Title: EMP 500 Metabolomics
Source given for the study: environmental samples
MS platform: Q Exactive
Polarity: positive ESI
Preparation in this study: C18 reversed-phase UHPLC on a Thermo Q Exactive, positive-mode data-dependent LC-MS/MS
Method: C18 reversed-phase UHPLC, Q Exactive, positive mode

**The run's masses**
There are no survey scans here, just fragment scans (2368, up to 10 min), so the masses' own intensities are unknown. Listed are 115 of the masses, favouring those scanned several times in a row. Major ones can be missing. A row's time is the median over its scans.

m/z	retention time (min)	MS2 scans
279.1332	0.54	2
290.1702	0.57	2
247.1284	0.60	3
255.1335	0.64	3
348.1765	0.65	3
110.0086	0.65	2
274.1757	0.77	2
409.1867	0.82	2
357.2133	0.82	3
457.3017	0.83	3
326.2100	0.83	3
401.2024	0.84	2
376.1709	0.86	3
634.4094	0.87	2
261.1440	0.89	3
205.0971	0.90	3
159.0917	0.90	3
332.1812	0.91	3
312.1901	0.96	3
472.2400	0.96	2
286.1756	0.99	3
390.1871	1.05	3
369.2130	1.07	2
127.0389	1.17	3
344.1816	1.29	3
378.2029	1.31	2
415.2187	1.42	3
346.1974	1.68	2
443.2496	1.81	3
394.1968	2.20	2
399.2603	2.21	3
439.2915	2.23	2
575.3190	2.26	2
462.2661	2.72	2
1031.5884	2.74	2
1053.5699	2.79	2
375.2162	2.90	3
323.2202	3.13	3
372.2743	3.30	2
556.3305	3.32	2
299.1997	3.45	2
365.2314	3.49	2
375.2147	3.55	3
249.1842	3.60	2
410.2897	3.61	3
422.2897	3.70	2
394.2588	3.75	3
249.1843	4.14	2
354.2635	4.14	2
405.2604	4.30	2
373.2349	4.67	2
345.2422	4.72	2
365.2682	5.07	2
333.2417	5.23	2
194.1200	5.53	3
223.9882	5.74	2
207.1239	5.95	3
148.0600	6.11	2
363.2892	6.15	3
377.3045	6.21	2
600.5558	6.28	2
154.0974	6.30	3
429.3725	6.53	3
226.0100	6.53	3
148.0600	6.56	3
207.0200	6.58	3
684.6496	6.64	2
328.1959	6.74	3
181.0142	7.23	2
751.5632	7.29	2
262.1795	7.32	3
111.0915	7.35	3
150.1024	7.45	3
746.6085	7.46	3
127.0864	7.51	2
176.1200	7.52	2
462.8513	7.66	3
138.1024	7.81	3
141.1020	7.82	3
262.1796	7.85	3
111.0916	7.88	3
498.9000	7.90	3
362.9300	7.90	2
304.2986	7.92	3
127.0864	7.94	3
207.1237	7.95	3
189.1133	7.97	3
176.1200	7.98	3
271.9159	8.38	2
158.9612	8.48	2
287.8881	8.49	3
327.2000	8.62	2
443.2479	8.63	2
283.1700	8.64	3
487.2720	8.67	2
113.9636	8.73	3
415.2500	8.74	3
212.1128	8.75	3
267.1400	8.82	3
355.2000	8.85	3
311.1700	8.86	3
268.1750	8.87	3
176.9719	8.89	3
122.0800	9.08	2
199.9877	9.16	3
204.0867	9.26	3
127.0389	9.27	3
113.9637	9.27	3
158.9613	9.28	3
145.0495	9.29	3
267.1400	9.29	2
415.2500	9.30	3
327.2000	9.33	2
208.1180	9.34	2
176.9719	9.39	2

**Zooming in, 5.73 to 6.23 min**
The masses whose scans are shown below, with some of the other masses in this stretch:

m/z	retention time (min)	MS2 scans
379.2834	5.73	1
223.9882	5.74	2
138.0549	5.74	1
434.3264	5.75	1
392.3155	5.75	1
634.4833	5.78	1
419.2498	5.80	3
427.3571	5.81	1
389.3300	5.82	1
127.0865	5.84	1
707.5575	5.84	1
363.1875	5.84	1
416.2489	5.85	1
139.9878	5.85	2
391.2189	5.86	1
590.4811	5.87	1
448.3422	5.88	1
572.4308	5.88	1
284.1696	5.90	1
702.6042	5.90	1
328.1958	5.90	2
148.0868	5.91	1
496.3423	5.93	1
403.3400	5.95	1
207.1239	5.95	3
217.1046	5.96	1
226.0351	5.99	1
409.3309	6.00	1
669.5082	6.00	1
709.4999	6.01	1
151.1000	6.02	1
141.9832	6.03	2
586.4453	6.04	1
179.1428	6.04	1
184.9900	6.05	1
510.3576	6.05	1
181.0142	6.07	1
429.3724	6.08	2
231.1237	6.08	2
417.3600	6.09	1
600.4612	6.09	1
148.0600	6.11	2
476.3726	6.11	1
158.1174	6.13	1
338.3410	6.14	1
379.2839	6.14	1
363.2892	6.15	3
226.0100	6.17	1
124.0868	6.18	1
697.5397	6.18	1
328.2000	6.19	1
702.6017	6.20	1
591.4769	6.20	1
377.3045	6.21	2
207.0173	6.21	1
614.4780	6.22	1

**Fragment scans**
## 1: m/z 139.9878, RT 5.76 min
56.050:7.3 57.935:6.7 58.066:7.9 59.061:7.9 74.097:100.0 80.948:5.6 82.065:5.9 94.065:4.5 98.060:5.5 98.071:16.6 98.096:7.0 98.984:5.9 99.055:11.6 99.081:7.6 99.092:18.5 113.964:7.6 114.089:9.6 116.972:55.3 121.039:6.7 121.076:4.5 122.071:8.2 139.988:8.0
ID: No confident formula. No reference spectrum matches.

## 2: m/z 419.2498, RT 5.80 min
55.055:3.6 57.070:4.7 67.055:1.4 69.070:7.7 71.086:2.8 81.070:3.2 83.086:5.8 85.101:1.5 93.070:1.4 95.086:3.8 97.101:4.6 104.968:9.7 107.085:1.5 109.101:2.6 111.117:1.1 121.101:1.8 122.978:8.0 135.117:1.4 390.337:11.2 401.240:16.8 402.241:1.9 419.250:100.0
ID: Mass differences fit H2O to 401.240. Low-mass fragments fit 135.117 C10H15+, 121.101 C9H13+, 111.117 C8H15+, 109.101 C8H13+, 107.085 C8H11+, 97.101 C7H13+, 95.086 C7H11+, 93.070 C7H9+, 85.101 C6H13+, 83.086 C6H11+, 81.070 C6H9+, 71.086 C5H11+, 69.070 C5H9+, 67.055 C5H7+, 57.070 C4H9+, 55.055 C4H7+. No confident formula. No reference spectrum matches.

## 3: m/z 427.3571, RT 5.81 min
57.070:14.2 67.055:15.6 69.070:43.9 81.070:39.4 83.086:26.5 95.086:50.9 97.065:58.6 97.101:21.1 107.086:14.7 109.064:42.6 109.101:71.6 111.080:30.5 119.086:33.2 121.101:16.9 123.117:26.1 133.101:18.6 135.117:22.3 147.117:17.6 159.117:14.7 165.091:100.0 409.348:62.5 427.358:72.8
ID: The ion is C29H47O2+. Confidence 1.00.
Fragment ions:
- 427.358 = C29H47O2+ precursor
- 409.348 = C29H45O+ (loss of H2O)
- 165.091 = C10H13O2+
- 159.117 = C12H15+
- 147.117 = C11H15+
- 135.117 = C10H15+
- 133.101 = C10H13+
- 123.117 = C9H15+
- 121.101 = C9H13+
- 119.086 = C9H11+
- 111.080 = C7H11O+
- 109.101 = C8H13+
- 109.064 = C7H9O+
- 107.086 = C8H11+
- 97.101 = C7H13+
- 97.065 = C6H9O+
- 95.086 = C7H11+
- 83.086 = C6H11+
- 81.070 = C6H9+
- 69.070 = C5H9+
- 67.055 = C5H7+
- 57.070 = C4H9+

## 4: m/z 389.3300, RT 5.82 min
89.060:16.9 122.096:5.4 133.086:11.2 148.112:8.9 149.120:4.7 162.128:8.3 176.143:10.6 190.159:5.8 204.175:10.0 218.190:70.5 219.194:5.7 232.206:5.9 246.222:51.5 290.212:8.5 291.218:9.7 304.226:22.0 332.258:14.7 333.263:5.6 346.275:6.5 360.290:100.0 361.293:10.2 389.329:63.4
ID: Low-mass fragments fit 162.128 C11H16N+, 148.112 C10H14N+, 133.086 C6H13O3+, 122.096 C8H12N+, 89.060 C4H9O2+. No confident formula. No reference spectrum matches.

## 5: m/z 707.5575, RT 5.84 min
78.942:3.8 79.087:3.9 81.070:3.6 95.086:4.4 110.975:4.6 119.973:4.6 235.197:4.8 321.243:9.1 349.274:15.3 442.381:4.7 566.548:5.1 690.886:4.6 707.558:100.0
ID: Low-mass fragments fit 95.086 C7H11+, 81.070 C6H9+. No confident formula. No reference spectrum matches.

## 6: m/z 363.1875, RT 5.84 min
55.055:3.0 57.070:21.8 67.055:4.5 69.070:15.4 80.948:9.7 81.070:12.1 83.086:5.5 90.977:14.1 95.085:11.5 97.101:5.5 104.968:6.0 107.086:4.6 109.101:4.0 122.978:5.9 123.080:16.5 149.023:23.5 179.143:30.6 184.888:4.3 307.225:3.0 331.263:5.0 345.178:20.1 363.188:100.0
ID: Mass differences fit H2O to 345.178. Low-mass fragments fit 109.101 C8H13+, 107.086 C8H11+, 97.101 C7H13+, 95.085 C7H11+, 83.086 C6H11+, 81.070 C6H9+, 69.070 C5H9+, 67.055 C5H7+, 57.070 C4H9+, 55.055 C4H7+. No confident formula. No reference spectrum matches.

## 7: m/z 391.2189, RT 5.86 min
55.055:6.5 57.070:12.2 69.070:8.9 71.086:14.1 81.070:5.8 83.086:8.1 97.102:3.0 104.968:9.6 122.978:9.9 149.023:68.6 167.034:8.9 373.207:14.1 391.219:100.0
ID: Low-mass fragments fit 83.086 C6H11+, 81.070 C6H9+, 71.086 C5H11+, 69.070 C5H9+, 57.070 C4H9+, 55.055 C4H7+. No confident formula. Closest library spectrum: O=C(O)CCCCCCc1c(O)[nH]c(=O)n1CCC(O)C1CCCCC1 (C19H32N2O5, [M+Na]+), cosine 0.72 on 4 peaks; too weak to name it.

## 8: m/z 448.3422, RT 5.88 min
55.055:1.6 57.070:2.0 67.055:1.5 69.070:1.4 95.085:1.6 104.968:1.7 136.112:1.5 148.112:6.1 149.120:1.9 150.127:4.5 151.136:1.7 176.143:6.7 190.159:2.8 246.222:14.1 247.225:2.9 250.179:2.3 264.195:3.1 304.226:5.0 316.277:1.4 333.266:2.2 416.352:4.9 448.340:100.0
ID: Tentative composition C27H46NO4+. Confidence 0.78.
Fragment ions:
- 448.340 = C27H46NO4+ precursor
- 333.266 = C21H35NO2+•
- 316.277 = C22H36O+•
- 304.226 = C19H30NO2+
- 264.195 = C16H26NO2+
- 250.179 = C15H24NO2+
- 246.222 = C17H28N+
- 190.159 = C13H20N+
- 176.143 = C12H18N+
- 150.127 = C10H16N+
- 149.120 = C10H15N+•
- 148.112 = C10H14N+
- 136.112 = C9H14N+
- 95.085 = C7H11+
- 69.070 = C5H9+
- 67.055 = C5H7+
- 57.070 = C4H9+
- 55.055 = C4H7+

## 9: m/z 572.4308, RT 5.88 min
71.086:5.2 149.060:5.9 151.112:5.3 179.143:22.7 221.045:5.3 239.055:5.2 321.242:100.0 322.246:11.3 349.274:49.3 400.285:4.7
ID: Tentative composition C35H58NO5+. Confidence 0.55.
Fragment ions:
- 400.285 = C25H38NO3+
- 349.274 = C22H37O3+
- 321.242 = C20H33O3+
- 221.045 = C11H9O5+
- 179.143 = C12H19O+
- 151.112 = C10H15O+
- 149.060 = C9H9O2+
- 71.086 = C5H11+

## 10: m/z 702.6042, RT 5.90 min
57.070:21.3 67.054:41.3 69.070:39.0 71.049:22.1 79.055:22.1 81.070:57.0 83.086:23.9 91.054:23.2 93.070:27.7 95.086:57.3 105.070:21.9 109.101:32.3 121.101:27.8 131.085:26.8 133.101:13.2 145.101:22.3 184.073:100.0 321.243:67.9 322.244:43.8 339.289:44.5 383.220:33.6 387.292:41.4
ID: Low-mass fragments fit 145.101 C11H13+, 133.101 C10H13+, 131.085 C10H11+, 121.101 C9H13+, 109.101 C8H13+, 105.070 C8H9+, 95.086 C7H11+, 93.070 C7H9+, 91.054 C7H7+, 83.086 C6H11+, 81.070 C6H9+, 79.055 C6H7+, 71.049 C4H7O+, 69.070 C5H9+, 67.054 C5H7+, 57.070 C4H9+. No confident formula. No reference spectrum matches.

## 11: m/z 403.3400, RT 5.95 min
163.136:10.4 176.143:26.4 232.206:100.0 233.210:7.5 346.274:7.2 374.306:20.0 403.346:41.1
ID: Tentative composition C23H47O5+. A better scan would help confirm this. Some main peaks are unassigned, so the spectrum may be mixed.

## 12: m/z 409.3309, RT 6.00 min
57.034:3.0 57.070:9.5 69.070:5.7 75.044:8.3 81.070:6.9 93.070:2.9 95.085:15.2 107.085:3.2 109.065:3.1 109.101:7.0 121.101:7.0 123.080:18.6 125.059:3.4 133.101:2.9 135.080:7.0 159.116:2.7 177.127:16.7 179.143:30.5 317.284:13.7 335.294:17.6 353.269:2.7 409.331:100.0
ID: The ion is C25H45O4+. Confidence 0.93.
Fragment ions:
- 409.331 = C25H45O4+ precursor
- 353.269 = C21H37O4+ (loss of C4H8)
- 335.294 = C22H39O2+ (loss of C3H6O2)
- 317.284 = C22H37O+ (loss of C3H8O3)
- 179.143 = C12H19O+
- 177.127 = C12H17O+
- 159.116 = C12H15+
- 135.080 = C9H11O+
- 133.101 = C10H13+
- 125.059 = C7H9O2+
- 123.080 = C8H11O+
- 121.101 = C9H13+
- 109.101 = C8H13+
- 109.065 = C7H9O+
- 107.085 = C8H11+
- 95.085 = C7H11+
- 93.070 = C7H9+
- 81.070 = C6H9+
- 75.044 = C3H7O2+
- 69.070 = C5H9+
- 57.070 = C4H9+
- 57.034 = C3H5O+

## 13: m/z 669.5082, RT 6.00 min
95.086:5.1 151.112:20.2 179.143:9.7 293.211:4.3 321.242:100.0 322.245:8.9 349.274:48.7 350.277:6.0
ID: Tentative composition C42H69O6+. Confidence 0.80.
Fragment ions:
- 349.274 = C22H37O3+
- 321.242 = C20H33O3+
- 293.211 = C18H29O3+
- 179.143 = C12H19O+
- 151.112 = C10H15O+
- 95.086 = C7H11+

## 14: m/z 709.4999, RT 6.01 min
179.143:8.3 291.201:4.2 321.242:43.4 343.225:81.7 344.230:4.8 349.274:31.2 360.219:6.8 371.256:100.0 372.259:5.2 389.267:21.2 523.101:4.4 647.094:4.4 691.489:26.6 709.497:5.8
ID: Mass differences fit H2O to 691.489. No confident formula. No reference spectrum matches.

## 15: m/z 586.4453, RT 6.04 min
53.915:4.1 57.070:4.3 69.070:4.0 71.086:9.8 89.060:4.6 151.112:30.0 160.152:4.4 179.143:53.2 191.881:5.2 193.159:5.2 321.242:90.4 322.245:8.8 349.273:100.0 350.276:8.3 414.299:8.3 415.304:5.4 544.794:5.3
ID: Tentative formulas, best first: C36H60NO5+ 0.85. If C36H60NO5+: assigned ions: 414.299 C26H40NO3+, 349.273 C22H37O3+, 321.242 C20H33O3+, 193.159 C13H21O+, 179.143 C12H19O+, 151.112 C10H15O+, 71.086 C5H11+, 69.070 C5H9+, 57.070 C4H9+. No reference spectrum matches.

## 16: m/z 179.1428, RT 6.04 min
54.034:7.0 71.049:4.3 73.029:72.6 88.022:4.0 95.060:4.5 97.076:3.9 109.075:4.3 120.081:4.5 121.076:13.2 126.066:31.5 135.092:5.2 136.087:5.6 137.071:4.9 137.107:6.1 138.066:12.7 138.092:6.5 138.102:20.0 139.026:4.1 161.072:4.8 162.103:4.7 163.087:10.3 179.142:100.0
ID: Tentative composition C12H19O+.

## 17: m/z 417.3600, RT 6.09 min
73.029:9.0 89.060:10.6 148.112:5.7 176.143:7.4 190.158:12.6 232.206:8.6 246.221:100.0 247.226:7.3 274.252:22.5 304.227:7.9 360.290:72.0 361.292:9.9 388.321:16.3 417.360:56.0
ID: Low-mass fragments fit 148.112 C10H14N+, 89.060 C4H9O2+, 73.029 C3H5O2+. No confident formula. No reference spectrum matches.

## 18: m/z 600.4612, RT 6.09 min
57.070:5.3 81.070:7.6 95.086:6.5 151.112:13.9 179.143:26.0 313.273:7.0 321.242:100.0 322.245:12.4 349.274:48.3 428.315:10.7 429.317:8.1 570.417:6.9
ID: Tentative composition C37H62NO5+. Confidence 0.55.
Fragment ions:
- 570.417 = C35H56NO5+ (loss of C2H6)
- 428.315 = C27H42NO3+
- 349.274 = C22H37O3+
- 321.242 = C20H33O3+
- 313.273 = C19H37O3+
- 179.143 = C12H19O+
- 151.112 = C10H15O+
- 95.086 = C7H11+
- 81.070 = C6H9+
- 57.070 = C4H9+

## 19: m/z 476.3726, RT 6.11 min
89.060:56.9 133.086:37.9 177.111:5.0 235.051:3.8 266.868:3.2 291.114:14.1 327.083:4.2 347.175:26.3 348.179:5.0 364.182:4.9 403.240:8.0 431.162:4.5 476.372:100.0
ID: Low-mass fragments fit 133.086 C6H13O3+, 89.060 C4H9O2+. No confident formula. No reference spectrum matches.

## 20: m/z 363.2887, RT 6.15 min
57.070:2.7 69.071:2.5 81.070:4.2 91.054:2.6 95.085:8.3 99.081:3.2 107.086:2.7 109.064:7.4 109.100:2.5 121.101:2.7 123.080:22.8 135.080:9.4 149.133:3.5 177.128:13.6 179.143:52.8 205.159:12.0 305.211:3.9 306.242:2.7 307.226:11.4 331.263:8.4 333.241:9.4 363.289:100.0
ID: The ion is C23H39O3+. Confidence 0.96.
Fragment ions:
- 363.289 = C23H39O3+ precursor
- 333.241 = C21H33O3+ (loss of C2H6)
- 331.263 = C22H35O2+ (loss of CH4O)
- 307.226 = C19H31O3+ (loss of C4H8)
- 305.211 = C19H29O3+ (loss of C4H10)
- 205.159 = C14H21O+
- 179.143 = C12H19O+
- 177.128 = C12H17O+
- 149.133 = C11H17+
- 135.080 = C9H11O+
- 123.080 = C8H11O+
- 121.101 = C9H13+
- 109.100 = C8H13+
- 109.064 = C7H9O+
- 107.086 = C8H11+
- 99.081 = C6H11O+
- 95.085 = C7H11+
- 91.054 = C7H7+
- 81.070 = C6H9+
- 69.071 = C5H9+
- 57.070 = C4H9+

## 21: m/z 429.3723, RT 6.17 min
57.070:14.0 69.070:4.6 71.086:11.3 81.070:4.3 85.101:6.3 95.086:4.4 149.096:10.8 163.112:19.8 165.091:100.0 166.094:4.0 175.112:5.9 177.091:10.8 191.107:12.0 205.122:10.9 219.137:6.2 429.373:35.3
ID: The ion is C29H49O2+. Confidence 0.99. Class: Prenol lipids.
Fragment ions:
- 429.373 = C29H49O2+ precursor
- 219.137 = C14H19O2+
- 205.122 = C13H17O2+
- 191.107 = C12H15O2+
- 177.091 = C11H13O2+
- 175.112 = C12H15O+
- 165.091 = C10H13O2+
- 163.112 = C11H15O+
- 149.096 = C10H13O+
- 95.086 = C7H11+
- 85.101 = C6H13+
- 81.070 = C6H9+
- 71.086 = C5H11+
- 69.070 = C5H9+
- 57.070 = C4H9+

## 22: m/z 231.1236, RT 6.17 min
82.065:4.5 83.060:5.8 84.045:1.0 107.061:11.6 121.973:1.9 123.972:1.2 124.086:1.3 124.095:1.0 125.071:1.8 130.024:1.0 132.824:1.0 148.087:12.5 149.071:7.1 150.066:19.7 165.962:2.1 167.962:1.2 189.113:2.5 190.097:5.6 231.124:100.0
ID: Ion C12H15N4O+, likely [M+H]+ of C12H14N4O; structure open. Confidence 0.95.
Fragment ions:
- 231.124 = C12H15N4O+ precursor
- 190.097 = C10H12N3O+ (loss of C2H3N)
- 189.113 = C10H13N4+ (loss of C2H2O)
- 150.066 = C7H8N3O+ (loss of C5H7N)
- 149.071 = C8H9N2O+ (loss of C4H6N2)
- 148.087 = C8H10N3+ (loss of C4H5NO)
- 125.071 = C6H9N2O+
- 124.086 = C6H10N3+
- 107.061 = C6H7N2+
- 84.045 = C4H6NO+
- 83.060 = C4H7N2+
- 82.065 = C5H8N+
Chance of each structure for C12H14N4O [M+H]+:
- Cc1cc(-n2c(C)nc(C)cc2=O)nc(C)n1 (in silico) 0.06
- Cc1cc(N2N=C(C3CC3)CC2=O)nc(C)n1 0.04
- none of these 0.90

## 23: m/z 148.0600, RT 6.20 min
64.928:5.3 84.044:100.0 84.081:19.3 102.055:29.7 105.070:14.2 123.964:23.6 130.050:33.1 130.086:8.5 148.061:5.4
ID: [M+H]+ of C5H9NO4: glutamic acid, NC(CCC(=O)O)C(=O)O. Confidence 0.94.
Fragment ions:
- 148.061 = C5H10NO4+ precursor
- 130.050 = C5H8NO3+ (loss of H2O)
- 102.055 = C4H8NO2+ (loss of CH2O2)
- 84.044 = C4H6NO+ (loss of CH2O2 + H2O)
Chance of each structure for C5H9NO4 [M+H]+:
- glutamic acid, NC(CCC(=O)O)C(=O)O 0.94
- none of these 0.06

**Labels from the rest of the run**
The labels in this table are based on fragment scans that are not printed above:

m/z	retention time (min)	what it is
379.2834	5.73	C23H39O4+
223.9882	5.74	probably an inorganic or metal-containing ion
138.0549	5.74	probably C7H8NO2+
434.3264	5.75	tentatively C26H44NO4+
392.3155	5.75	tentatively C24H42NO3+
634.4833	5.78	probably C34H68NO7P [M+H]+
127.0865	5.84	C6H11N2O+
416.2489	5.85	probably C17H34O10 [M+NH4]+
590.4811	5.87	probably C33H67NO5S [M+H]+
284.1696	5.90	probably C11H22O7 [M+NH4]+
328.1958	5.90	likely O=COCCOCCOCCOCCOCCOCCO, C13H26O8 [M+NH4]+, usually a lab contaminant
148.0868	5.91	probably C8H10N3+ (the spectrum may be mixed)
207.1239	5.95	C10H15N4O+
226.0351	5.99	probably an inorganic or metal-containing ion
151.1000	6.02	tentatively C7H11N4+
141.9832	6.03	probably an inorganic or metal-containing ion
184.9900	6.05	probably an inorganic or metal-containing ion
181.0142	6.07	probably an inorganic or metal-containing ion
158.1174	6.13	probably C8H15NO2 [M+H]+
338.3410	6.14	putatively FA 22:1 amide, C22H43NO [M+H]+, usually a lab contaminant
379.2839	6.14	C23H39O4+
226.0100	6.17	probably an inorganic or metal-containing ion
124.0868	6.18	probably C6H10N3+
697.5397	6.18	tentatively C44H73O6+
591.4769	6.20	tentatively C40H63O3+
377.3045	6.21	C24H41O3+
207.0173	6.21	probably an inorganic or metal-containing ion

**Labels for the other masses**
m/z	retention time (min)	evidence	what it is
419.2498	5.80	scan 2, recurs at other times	unlabelled (perhaps background, or a peak's tail)
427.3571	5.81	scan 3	C29H47O2+
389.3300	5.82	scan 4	unlabelled
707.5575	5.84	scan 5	unlabelled
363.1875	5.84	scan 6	unlabelled
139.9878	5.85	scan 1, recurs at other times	unlabelled (perhaps background, or a peak's tail)
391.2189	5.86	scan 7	unlabelled
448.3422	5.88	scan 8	tentatively C27H46NO4+
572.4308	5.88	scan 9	tentatively C35H58NO5+
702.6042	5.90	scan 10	unlabelled
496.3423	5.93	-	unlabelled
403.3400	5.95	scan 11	tentatively C23H47O5+ (the spectrum may be mixed)
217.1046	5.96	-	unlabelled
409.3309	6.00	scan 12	C25H45O4+
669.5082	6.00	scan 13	tentatively C42H69O6+
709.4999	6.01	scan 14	unlabelled
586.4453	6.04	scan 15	unlabelled
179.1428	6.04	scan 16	tentatively C12H19O+
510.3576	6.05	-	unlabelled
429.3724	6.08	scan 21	C29H49O2+
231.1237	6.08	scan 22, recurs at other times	probably C12H14N4O [M+H]+ (perhaps background, or a peak's tail)
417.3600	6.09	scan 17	unlabelled
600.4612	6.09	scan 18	tentatively C37H62NO5+
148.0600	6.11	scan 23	glutamic acid, C5H9NO4 [M+H]+
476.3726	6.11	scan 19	unlabelled
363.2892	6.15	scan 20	C23H39O3+
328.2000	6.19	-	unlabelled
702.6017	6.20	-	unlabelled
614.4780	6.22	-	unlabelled